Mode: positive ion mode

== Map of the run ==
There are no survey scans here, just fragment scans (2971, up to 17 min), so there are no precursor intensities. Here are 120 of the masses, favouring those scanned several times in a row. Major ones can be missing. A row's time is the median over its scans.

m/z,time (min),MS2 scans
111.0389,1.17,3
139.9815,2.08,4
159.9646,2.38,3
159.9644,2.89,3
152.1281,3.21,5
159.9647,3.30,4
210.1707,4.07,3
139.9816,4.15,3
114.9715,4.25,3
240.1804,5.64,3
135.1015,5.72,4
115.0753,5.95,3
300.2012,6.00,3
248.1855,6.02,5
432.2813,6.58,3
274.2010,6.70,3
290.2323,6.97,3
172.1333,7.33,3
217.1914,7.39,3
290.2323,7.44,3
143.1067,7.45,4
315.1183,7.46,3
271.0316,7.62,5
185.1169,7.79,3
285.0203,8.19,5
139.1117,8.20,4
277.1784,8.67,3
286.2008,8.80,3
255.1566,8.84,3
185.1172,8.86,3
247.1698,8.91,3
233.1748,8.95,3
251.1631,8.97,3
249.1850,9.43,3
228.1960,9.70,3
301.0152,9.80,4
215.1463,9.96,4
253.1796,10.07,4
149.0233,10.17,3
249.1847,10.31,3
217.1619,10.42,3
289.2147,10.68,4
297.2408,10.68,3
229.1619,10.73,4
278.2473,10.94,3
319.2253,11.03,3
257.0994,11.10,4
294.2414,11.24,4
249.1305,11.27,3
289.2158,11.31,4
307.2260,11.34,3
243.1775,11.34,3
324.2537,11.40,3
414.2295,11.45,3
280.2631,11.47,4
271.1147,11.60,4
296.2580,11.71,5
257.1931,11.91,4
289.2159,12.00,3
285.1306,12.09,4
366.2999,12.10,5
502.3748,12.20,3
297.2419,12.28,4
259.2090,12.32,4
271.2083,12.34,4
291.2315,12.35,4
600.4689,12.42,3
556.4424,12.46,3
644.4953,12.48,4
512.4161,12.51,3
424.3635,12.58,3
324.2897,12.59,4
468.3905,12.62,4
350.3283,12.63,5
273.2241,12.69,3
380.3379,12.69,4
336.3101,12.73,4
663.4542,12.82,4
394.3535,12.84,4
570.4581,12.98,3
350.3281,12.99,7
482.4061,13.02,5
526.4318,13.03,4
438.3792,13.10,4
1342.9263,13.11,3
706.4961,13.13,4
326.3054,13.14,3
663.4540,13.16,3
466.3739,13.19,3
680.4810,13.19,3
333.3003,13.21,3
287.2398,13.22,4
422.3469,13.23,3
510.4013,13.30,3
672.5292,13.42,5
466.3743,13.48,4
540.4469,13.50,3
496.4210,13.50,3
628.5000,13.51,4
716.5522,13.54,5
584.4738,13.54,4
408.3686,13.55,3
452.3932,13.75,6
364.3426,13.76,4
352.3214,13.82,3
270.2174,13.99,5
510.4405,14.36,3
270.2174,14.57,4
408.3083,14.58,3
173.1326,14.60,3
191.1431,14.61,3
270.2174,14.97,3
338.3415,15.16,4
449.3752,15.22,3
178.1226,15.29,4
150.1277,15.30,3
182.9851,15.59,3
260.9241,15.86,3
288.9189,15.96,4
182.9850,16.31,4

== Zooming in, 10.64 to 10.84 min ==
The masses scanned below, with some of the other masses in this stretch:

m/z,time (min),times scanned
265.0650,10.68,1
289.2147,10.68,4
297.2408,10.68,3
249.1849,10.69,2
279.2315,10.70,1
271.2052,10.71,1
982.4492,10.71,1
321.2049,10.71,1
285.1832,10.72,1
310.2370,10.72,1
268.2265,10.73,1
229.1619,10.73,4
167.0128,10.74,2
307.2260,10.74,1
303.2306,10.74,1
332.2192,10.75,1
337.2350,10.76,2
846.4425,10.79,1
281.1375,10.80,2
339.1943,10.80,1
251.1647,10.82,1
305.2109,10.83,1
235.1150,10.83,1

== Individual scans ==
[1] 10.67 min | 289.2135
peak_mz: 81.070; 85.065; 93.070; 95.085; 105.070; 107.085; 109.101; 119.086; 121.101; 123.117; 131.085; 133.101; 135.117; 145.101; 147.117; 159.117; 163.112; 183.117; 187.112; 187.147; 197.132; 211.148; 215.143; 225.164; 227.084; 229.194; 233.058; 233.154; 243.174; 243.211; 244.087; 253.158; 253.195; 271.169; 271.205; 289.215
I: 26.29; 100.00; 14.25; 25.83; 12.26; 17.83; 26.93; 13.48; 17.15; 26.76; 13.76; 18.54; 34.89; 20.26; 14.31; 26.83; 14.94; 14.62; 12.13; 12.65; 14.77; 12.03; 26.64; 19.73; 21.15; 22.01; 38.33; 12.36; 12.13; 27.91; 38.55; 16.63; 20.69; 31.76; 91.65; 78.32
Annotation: Fragments with one fitting formula: 135.117 C10H15+, 123.117 C9H15+, 121.101 C9H13+, 109.101 C8H13+, 107.085 C8H11+, 95.085 C7H11+, 93.070 C7H9+, 81.070 C6H9+.

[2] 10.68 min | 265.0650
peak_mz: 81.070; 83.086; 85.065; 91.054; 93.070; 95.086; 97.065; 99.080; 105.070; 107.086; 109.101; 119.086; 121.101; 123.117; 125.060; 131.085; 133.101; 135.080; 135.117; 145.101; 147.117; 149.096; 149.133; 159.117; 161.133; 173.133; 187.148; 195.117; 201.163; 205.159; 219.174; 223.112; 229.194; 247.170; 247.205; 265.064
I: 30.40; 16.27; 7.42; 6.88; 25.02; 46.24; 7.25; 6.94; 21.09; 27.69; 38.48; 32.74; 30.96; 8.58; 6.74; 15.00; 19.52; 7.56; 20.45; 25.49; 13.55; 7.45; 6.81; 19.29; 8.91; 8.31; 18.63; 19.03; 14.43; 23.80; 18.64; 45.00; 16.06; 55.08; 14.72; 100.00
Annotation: Fragments with one fitting formula: 145.101 C11H13+, 133.101 C10H13+, 131.085 C10H11+, 125.060 C7H9O2+, 119.086 C9H11+, 107.086 C8H11+, 105.070 C8H9+, 95.086 C7H11+, 93.070 C7H9+, 91.054 C7H7+, 85.065 C5H9O+, 83.086 C6H11+, 81.070 C6H9+.

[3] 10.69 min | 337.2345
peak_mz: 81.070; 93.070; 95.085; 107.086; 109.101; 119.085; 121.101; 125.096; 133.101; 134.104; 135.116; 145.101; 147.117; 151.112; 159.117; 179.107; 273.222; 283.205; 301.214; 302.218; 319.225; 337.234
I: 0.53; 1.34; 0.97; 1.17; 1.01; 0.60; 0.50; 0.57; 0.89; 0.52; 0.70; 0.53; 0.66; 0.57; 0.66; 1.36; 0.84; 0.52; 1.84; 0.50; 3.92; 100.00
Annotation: Ion formula probably C18H34NaO4+. Estimated probability 0.70.
Fragment ions: m/z 81.070 C6H9+; m/z 93.070 C7H9+; m/z 95.085 C7H11+; m/z 107.086 C8H11+; m/z 109.101 C8H13+; m/z 119.085 C9H11+; m/z 121.101 C9H13+; m/z 125.096 C8H13O+; m/z 133.101 C10H13+; m/z 135.116 C10H15+; m/z 145.101 C11H13+; m/z 147.117 C11H15+; m/z 151.112 C10H15O+; m/z 159.117 C12H15+; m/z 179.107 C11H15O2+; m/z 319.225 C18H32NaO3+ loss of H2O; m/z 337.234 C18H34NaO4+ (precursor)

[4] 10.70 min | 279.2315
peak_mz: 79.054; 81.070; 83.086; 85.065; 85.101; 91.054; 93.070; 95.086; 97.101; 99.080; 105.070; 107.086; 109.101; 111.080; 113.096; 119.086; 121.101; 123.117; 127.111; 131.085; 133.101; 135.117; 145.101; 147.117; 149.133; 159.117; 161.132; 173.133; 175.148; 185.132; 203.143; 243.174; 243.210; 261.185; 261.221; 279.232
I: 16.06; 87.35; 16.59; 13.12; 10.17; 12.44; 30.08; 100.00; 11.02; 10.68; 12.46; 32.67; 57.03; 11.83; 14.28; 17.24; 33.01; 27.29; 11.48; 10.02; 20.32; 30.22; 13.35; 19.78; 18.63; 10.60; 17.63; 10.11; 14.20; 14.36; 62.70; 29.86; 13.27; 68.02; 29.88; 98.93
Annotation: Probably FA 18:3, C18H30O2, as [M+H]+. Estimated probability 0.78.
Fragment ions: m/z 79.054 C6H7+; m/z 81.070 C6H9+; m/z 83.086 C6H11+; m/z 85.065 C5H9O+; m/z 85.101 C6H13+; m/z 91.054 C7H7+; m/z 93.070 C7H9+; m/z 95.086 C7H11+; m/z 97.101 C7H13+; m/z 99.080 C6H11O+; m/z 105.070 C8H9+; m/z 107.086 C8H11+; m/z 109.101 C8H13+; m/z 111.080 C7H11O+; m/z 113.096 C7H13O+; m/z 119.086 C9H11+; m/z 121.101 C9H13+; m/z 123.117 C9H15+; m/z 127.111 C8H15O+; m/z 131.085 C10H11+; m/z 133.101 C10H13+; m/z 135.117 C10H15+; m/z 145.101 C11H13+; m/z 147.117 C11H15+; m/z 149.133 C11H17+; m/z 161.132 C12H17+; m/z 175.148 C13H19+; m/z 243.210 C18H27+ loss of 2 H2O; m/z 261.221 C18H29O+ loss of H2O; m/z 279.232 C18H31O2+ (precursor)

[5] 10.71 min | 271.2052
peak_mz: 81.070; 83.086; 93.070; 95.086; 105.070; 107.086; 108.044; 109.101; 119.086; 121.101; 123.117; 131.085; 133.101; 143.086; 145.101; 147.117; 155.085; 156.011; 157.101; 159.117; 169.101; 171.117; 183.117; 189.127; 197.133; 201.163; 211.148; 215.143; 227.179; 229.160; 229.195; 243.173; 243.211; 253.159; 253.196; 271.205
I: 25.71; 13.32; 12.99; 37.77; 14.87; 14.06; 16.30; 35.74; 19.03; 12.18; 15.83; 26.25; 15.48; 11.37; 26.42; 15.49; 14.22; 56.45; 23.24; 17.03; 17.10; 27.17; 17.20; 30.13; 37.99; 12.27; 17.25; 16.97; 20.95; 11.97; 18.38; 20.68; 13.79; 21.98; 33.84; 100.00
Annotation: Ion formula C19H27O+; adduct and structure open. Another ion of the same compound would help confirm this. Estimated probability 0.94.
Fragment ions: m/z 81.070 C6H9+; m/z 83.086 C6H11+; m/z 93.070 C7H9+; m/z 95.086 C7H11+; m/z 105.070 C8H9+; m/z 107.086 C8H11+; m/z 109.101 C8H13+; m/z 119.086 C9H11+; m/z 121.101 C9H13+; m/z 123.117 C9H15+; m/z 131.085 C10H11+; m/z 133.101 C10H13+; m/z 143.086 C11H11+; m/z 145.101 C11H13+; m/z 147.117 C11H15+; m/z 155.085 C12H11+; m/z 157.101 C12H13+; m/z 159.117 C12H15+; m/z 169.101 C13H13+; m/z 171.117 C13H15+; m/z 183.117 C14H15+ loss of C5H12O; m/z 189.127 C13H17O+ loss of C6H10; m/z 197.133 C15H17+ loss of C4H10O; m/z 201.163 C15H21+ loss of C4H6O; m/z 211.148 C16H19+ loss of C3H8O; m/z 215.143 C15H19O+ loss of C4H8; m/z 227.179 C17H23+ loss of C2H4O; m/z 229.160 C16H21O+ loss of C3H6; m/z 229.195 C17H25+ loss of C2H2O; m/z 243.173 C17H23O+ loss of C2H4; m/z 243.211 C18H27+ loss of CO; m/z 253.196 C19H25+ loss of H2O; m/z 271.205 C19H27O+ (precursor)

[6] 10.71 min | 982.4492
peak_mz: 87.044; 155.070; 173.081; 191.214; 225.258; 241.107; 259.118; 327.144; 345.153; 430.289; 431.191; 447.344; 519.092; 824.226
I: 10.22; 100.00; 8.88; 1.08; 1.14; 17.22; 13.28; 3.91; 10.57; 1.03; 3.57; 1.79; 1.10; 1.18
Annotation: Likely formula C44H68O23 ([M+NH4]+, ion C44H72NO23+). Estimated probability 0.87.
Possible structures for C44H68O23 [M+NH4]+ (probability): CC(O)CC(=O)OC(C)CC(=O)OC(C)CC(=O)OC(C)CC(=O)OC(C)CC(=O)OC(C)CC(=O)OC(C)CC(=O)OC(C)CC(=O)OC(C)CC(=O)OC(C)CC(=O)OC(C)CC(=O)O (in silico) (20%); other (80%)
Fragment ions: m/z 87.044 C4H7O2+; m/z 155.070 C8H11O3+; m/z 173.081 C8H13O4+; m/z 241.107 C12H17O5+; m/z 259.118 C12H19O6+; m/z 345.153 C16H25O8+

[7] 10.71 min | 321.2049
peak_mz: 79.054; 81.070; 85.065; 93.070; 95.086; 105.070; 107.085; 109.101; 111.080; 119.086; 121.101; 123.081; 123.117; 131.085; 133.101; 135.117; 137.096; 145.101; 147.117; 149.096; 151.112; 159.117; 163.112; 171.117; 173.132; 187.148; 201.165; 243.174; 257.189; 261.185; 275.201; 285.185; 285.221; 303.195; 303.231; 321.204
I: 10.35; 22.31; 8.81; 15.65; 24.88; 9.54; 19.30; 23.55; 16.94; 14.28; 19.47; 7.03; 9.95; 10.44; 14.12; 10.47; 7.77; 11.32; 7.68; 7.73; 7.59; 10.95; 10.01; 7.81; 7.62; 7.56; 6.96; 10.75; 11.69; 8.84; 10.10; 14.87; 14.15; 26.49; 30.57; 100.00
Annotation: Neutral losses: H2O to 303.195, 2 H2O to 285.185, CH2O2 to 275.201, CH2O2 + H2O to 257.189. Fragments with one fitting formula: 173.132 C13H17+, 171.117 C13H15+, 159.117 C12H15+, 149.096 C10H13O+, 147.117 C11H15+, 145.101 C11H13+, 135.117 C10H15+, 133.101 C10H13+, 131.085 C10H11+, 123.117 C9H15+, 121.101 C9H13+, 119.086 C9H11+, 109.101 C8H13+, 107.085 C8H11+, 105.070 C8H9+, 95.086 C7H11+, 93.070 C7H9+, 85.065 C5H9O+, 81.070 C6H9+, 79.054 C6H7+.

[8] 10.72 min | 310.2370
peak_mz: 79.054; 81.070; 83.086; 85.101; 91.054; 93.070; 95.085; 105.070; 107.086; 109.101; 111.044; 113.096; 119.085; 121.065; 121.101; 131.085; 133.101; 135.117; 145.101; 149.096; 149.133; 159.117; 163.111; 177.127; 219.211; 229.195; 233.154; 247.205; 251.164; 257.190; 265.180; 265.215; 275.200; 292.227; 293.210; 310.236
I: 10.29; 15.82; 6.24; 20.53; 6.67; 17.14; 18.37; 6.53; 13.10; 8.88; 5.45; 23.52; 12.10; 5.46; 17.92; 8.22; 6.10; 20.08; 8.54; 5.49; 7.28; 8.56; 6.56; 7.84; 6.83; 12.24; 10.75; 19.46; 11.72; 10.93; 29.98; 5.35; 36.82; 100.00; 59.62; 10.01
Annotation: Ion formula C18H32NO3+; adduct and structure open. Estimated probability 0.99.
Fragment ions: m/z 79.054 C6H7+; m/z 81.070 C6H9+; m/z 83.086 C6H11+; m/z 85.101 C6H13+; m/z 91.054 C7H7+; m/z 93.070 C7H9+; m/z 95.085 C7H11+; m/z 105.070 C8H9+; m/z 107.086 C8H11+; m/z 109.101 C8H13+; m/z 111.044 C6H7O2+; m/z 113.096 C7H13O+; m/z 119.085 C9H11+; m/z 121.065 C8H9O+; m/z 121.101 C9H13+; m/z 131.085 C10H11+; m/z 133.101 C10H13+; m/z 135.117 C10H15+; m/z 145.101 C11H13+; m/z 149.096 C10H13O+; m/z 149.133 C11H17+; m/z 159.117 C12H15+; m/z 163.111 C11H15O+; m/z 177.127 C12H17O+; m/z 219.211 C16H27+ loss of C2H5NO3; m/z 229.195 C17H25+; m/z 233.154 C15H21O2+; m/z 247.205 C17H27O+ loss of CH5NO2; m/z 251.164 C15H23O3+ loss of C3H9N; m/z 257.190 C18H25O+ loss of 2 H2O + NH3; m/z 265.180 C16H25O3+ loss of C2H7N; m/z 265.215 C17H29O2+ loss of CH3NO; m/z 275.200 C18H27O2+ loss of H2O + NH3; m/z 292.227 C18H30NO2+ loss of H2O; m/z 293.210 C18H29O3+ loss of NH3; m/z 310.236 C18H32NO3+ (precursor)

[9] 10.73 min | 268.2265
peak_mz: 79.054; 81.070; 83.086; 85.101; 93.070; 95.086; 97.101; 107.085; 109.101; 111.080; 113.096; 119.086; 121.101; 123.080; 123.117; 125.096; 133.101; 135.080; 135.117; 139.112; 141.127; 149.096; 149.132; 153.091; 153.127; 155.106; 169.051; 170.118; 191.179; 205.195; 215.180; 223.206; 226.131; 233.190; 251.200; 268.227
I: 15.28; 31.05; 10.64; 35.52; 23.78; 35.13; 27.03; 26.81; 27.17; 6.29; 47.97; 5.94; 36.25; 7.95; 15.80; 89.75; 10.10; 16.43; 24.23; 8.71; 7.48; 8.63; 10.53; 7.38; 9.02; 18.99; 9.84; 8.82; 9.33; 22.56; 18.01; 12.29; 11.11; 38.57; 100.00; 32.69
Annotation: Ion formula C16H30NO2+; adduct and structure open. Estimated probability 0.99.
Fragment ions: m/z 79.054 C6H7+; m/z 81.070 C6H9+; m/z 83.086 C6H11+; m/z 85.101 C6H13+; m/z 93.070 C7H9+; m/z 95.086 C7H11+; m/z 97.101 C7H13+; m/z 107.085 C8H11+; m/z 109.101 C8H13+; m/z 111.080 C7H11O+; m/z 113.096 C7H13O+; m/z 119.086 C9H11+; m/z 121.101 C9H13+; m/z 123.080 C8H11O+; m/z 123.117 C9H15+; m/z 125.096 C8H13O+; m/z 133.101 C10H13+; m/z 135.080 C9H11O+; m/z 135.117 C10H15+; m/z 139.112 C9H15O+; m/z 141.127 C9H17O+; m/z 149.132 C11H17+; m/z 153.091 C9H13O2+; m/z 153.127 C10H17O+; m/z 155.106 C9H15O2+; m/z 170.118 C9H16NO2+ loss of C7H14; m/z 191.179 C14H23+ loss of C2H7NO2; m/z 205.195 C15H25+ loss of CH5NO2; m/z 215.180 C16H23+ loss of 2 H2O + NH3; m/z 223.206 C15H27O+ loss of CH3NO; m/z 233.190 C16H25O+ loss of H2O + NH3; m/z 251.200 C16H27O2+ loss of NH3; m/z 268.227 C16H30NO2+ (precursor)

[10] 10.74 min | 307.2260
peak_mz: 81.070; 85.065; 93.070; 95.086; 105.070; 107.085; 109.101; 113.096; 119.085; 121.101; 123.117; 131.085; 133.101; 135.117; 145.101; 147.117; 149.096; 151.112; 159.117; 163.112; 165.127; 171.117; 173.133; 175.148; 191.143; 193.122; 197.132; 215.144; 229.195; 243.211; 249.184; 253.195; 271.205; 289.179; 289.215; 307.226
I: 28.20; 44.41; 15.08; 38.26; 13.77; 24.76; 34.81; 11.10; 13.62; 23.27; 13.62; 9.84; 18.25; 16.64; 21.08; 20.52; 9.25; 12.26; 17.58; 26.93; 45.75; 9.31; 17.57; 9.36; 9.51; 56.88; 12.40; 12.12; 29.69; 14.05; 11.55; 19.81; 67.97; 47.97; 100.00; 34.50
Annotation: Formula C19H30O3, ion [M+H]+. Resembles Oxandrolone (CC12COC(=O)CC1CCC1C2CCC2(C)C1CCC2(C)O) but not peak for peak; possibly an isomer.
Fragment ions: m/z 81.070 C6H9+; m/z 85.065 C5H9O+; m/z 93.070 C7H9+; m/z 95.086 C7H11+; m/z 105.070 C8H9+; m/z 107.085 C8H11+; m/z 109.101 C8H13+; m/z 119.085 C9H11+; m/z 121.101 C9H13+; m/z 123.117 C9H15+; m/z 131.085 C10H11+; m/z 133.101 C10H13+; m/z 135.117 C10H15+; m/z 145.101 C11H13+; m/z 147.117 C11H15+; m/z 159.117 C12H15+; m/z 173.133 C13H17+; m/z 175.148 C13H19+; m/z 193.122 C12H17O2+; m/z 229.195 C17H25+ loss of C2H6O3; m/z 243.211 C18H27+ loss of CH2O2 + H2O; m/z 253.195 C19H25+ loss of 3 H2O; m/z 271.205 C19H27O+ loss of 2 H2O; m/z 289.215 C19H29O2+ loss of H2O; m/z 307.226 C19H31O3+ (precursor)

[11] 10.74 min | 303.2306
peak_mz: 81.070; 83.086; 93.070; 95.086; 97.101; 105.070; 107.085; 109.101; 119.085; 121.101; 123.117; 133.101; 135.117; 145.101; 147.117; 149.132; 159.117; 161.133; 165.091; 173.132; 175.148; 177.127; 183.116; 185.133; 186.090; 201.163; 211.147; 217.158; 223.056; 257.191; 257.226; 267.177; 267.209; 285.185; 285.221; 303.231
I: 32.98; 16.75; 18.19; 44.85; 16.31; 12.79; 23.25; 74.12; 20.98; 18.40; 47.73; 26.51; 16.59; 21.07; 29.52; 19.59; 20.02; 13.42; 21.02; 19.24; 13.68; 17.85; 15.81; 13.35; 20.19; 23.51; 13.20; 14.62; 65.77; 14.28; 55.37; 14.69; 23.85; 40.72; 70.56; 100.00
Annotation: Ion formula C20H31O2+; adduct and structure open. Estimated probability 1.00.
Fragment ions: m/z 81.070 C6H9+; m/z 83.086 C6H11+; m/z 93.070 C7H9+; m/z 95.086 C7H11+; m/z 97.101 C7H13+; m/z 105.070 C8H9+; m/z 107.085 C8H11+; m/z 109.101 C8H13+; m/z 119.085 C9H11+; m/z 121.101 C9H13+; m/z 123.117 C9H15+; m/z 133.101 C10H13+; m/z 135.117 C10H15+; m/z 145.101 C11H13+; m/z 147.117 C11H15+; m/z 149.132 C11H17+; m/z 159.117 C12H15+; m/z 161.133 C12H17+; m/z 165.091 C10H13O2+; m/z 173.132 C13H17+; m/z 175.148 C13H19+; m/z 177.127 C12H17O+; m/z 185.133 C14H17+; m/z 201.163 C15H21+; m/z 217.158 C15H21O+ loss of C5H10O; m/z 257.191 C18H25O+ loss of C2H6O; m/z 257.226 C19H29+ loss of CH2O2; m/z 267.209 C20H27+ loss of 2 H2O; m/z 285.221 C20H29O+ loss of H2O; m/z 303.231 C20H31O2+ (precursor)

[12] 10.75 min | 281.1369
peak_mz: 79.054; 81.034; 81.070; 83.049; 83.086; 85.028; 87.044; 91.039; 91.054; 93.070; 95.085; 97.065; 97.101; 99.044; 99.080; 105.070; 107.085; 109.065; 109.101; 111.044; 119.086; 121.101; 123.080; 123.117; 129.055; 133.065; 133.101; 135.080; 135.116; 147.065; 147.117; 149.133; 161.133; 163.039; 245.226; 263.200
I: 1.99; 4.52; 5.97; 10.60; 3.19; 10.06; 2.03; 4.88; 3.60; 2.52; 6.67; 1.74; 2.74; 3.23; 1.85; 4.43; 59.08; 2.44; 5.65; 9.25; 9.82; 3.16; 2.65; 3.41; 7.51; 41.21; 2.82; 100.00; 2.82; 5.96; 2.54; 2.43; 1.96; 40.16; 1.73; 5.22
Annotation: Ion formula probably C15H21O5+. Estimated probability 0.73.
Fragment ions: m/z 81.034 C5H5O+; m/z 81.070 C6H9+; m/z 83.049 C5H7O+; m/z 85.028 C4H5O2+; m/z 91.039 C3H7O3+; m/z 95.085 C7H11+; m/z 105.070 C8H9+; m/z 107.085 C8H11+; m/z 109.101 C8H13+; m/z 111.044 C6H7O2+; m/z 119.086 C9H11+; m/z 129.055 C6H9O3+; m/z 133.065 C9H9O+; m/z 135.080 C9H11O+; m/z 147.065 C6H11O4+; m/z 163.039 C9H7O3+

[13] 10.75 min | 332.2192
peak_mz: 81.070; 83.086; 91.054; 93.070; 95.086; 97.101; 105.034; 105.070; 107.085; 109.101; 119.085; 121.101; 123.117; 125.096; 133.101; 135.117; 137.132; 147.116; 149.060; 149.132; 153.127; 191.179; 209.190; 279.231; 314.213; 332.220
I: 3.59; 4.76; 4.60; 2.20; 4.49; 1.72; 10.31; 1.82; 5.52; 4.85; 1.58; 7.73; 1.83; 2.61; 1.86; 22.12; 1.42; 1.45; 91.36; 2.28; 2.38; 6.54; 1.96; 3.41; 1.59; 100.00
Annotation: Ion formula C18H31NNaO3+; adduct and structure open. Another ion of the same compound would help confirm this. Estimated probability 0.97.
Fragment ions: m/z 83.086 C6H11+; m/z 91.054 C7H7+; m/z 95.086 C7H11+; m/z 105.034 C7H5O+; m/z 107.085 C8H11+; m/z 109.101 C8H13+; m/z 121.101 C9H13+; m/z 135.117 C10H15+; m/z 149.060 C9H9O2+; m/z 191.179 C14H23+; m/z 332.220 C18H31NNaO3+ (precursor)

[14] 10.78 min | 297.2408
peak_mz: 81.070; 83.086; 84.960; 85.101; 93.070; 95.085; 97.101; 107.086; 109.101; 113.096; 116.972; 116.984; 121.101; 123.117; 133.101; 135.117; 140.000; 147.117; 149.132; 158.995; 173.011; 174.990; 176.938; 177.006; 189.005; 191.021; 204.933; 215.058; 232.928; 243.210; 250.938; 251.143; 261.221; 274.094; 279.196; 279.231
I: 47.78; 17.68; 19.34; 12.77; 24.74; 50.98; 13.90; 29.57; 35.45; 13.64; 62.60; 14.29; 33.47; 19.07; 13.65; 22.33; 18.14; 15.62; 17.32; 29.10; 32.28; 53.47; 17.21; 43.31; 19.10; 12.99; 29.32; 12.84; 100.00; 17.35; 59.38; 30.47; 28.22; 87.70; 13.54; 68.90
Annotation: Ion formula C18H33O3+; adduct and structure open. This scan alone may not settle the call. Some main peaks are unassigned, so the spectrum may be mixed.

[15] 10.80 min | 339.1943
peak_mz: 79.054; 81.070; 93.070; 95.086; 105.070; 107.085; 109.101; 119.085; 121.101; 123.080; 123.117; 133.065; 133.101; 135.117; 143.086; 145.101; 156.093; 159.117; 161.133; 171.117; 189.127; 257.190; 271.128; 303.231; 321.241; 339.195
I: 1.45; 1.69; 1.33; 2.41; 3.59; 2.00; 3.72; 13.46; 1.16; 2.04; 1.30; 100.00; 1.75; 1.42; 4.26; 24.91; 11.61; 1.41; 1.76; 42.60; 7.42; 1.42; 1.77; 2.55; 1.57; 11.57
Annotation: Ion formula C22H27O3+; adduct and structure open. Estimated probability 1.00. Class: Benzene and substituted derivatives.
Fragment ions: m/z 119.085 C9H11+; m/z 133.065 C9H9O+; m/z 143.086 C11H11+; m/z 145.101 C11H13+; m/z 156.093 C12H12+•; m/z 171.117 C13H15+; m/z 189.127 C13H17O+; m/z 339.195 C22H27O3+ (precursor)

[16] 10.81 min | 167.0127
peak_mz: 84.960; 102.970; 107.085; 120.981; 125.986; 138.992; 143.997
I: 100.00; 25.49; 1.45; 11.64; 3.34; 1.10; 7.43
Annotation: Likely inorganic or metal-containing ion. Estimated probability 0.80.

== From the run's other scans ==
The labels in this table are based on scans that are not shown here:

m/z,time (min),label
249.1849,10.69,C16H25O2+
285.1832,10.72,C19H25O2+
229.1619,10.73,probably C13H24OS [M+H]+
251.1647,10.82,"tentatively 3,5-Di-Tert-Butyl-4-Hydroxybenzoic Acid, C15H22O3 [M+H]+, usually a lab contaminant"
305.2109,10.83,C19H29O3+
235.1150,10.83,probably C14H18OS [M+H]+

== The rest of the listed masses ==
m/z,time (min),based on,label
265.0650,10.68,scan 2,not assigned
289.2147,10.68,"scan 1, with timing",probably [M+H-H2O]+ of the molecule that gives 307.2260 (tentatively Oxandrolone or an isomer)
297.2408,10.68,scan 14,probably C18H33O3+ (the spectrum may be mixed)
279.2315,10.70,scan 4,"likely FA 18:3, C18H30O2 [M+H]+"
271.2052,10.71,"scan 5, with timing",probably [M+H-2H2O]+ of the molecule that gives 307.2260 (tentatively Oxandrolone or an isomer)
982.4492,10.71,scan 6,probably C44H68O23 [M+NH4]+
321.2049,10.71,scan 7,not assigned
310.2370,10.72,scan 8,C18H32NO3+
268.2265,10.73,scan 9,C16H30NO2+
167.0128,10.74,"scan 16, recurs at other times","probably an inorganic or metal-containing ion (perhaps background, or a peak's tail)"
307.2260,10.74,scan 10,"tentatively Oxandrolone or an isomer, C19H30O3 [M+H]+"
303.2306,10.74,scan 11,C20H31O2+
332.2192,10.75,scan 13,probably C18H31NNaO3+
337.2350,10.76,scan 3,tentatively C18H34NaO4+
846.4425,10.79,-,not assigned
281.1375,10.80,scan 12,tentatively C15H21O5+
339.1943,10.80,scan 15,C22H27O3+

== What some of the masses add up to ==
- At 10.74 min, 3 masses probably come from one molecule, tentatively Oxandrolone or an isomer (C19H30O3): 307.2260 [M+H]+, 289.2147 [M+H-H2O]+ and 271.2052 [M+H-2H2O]+.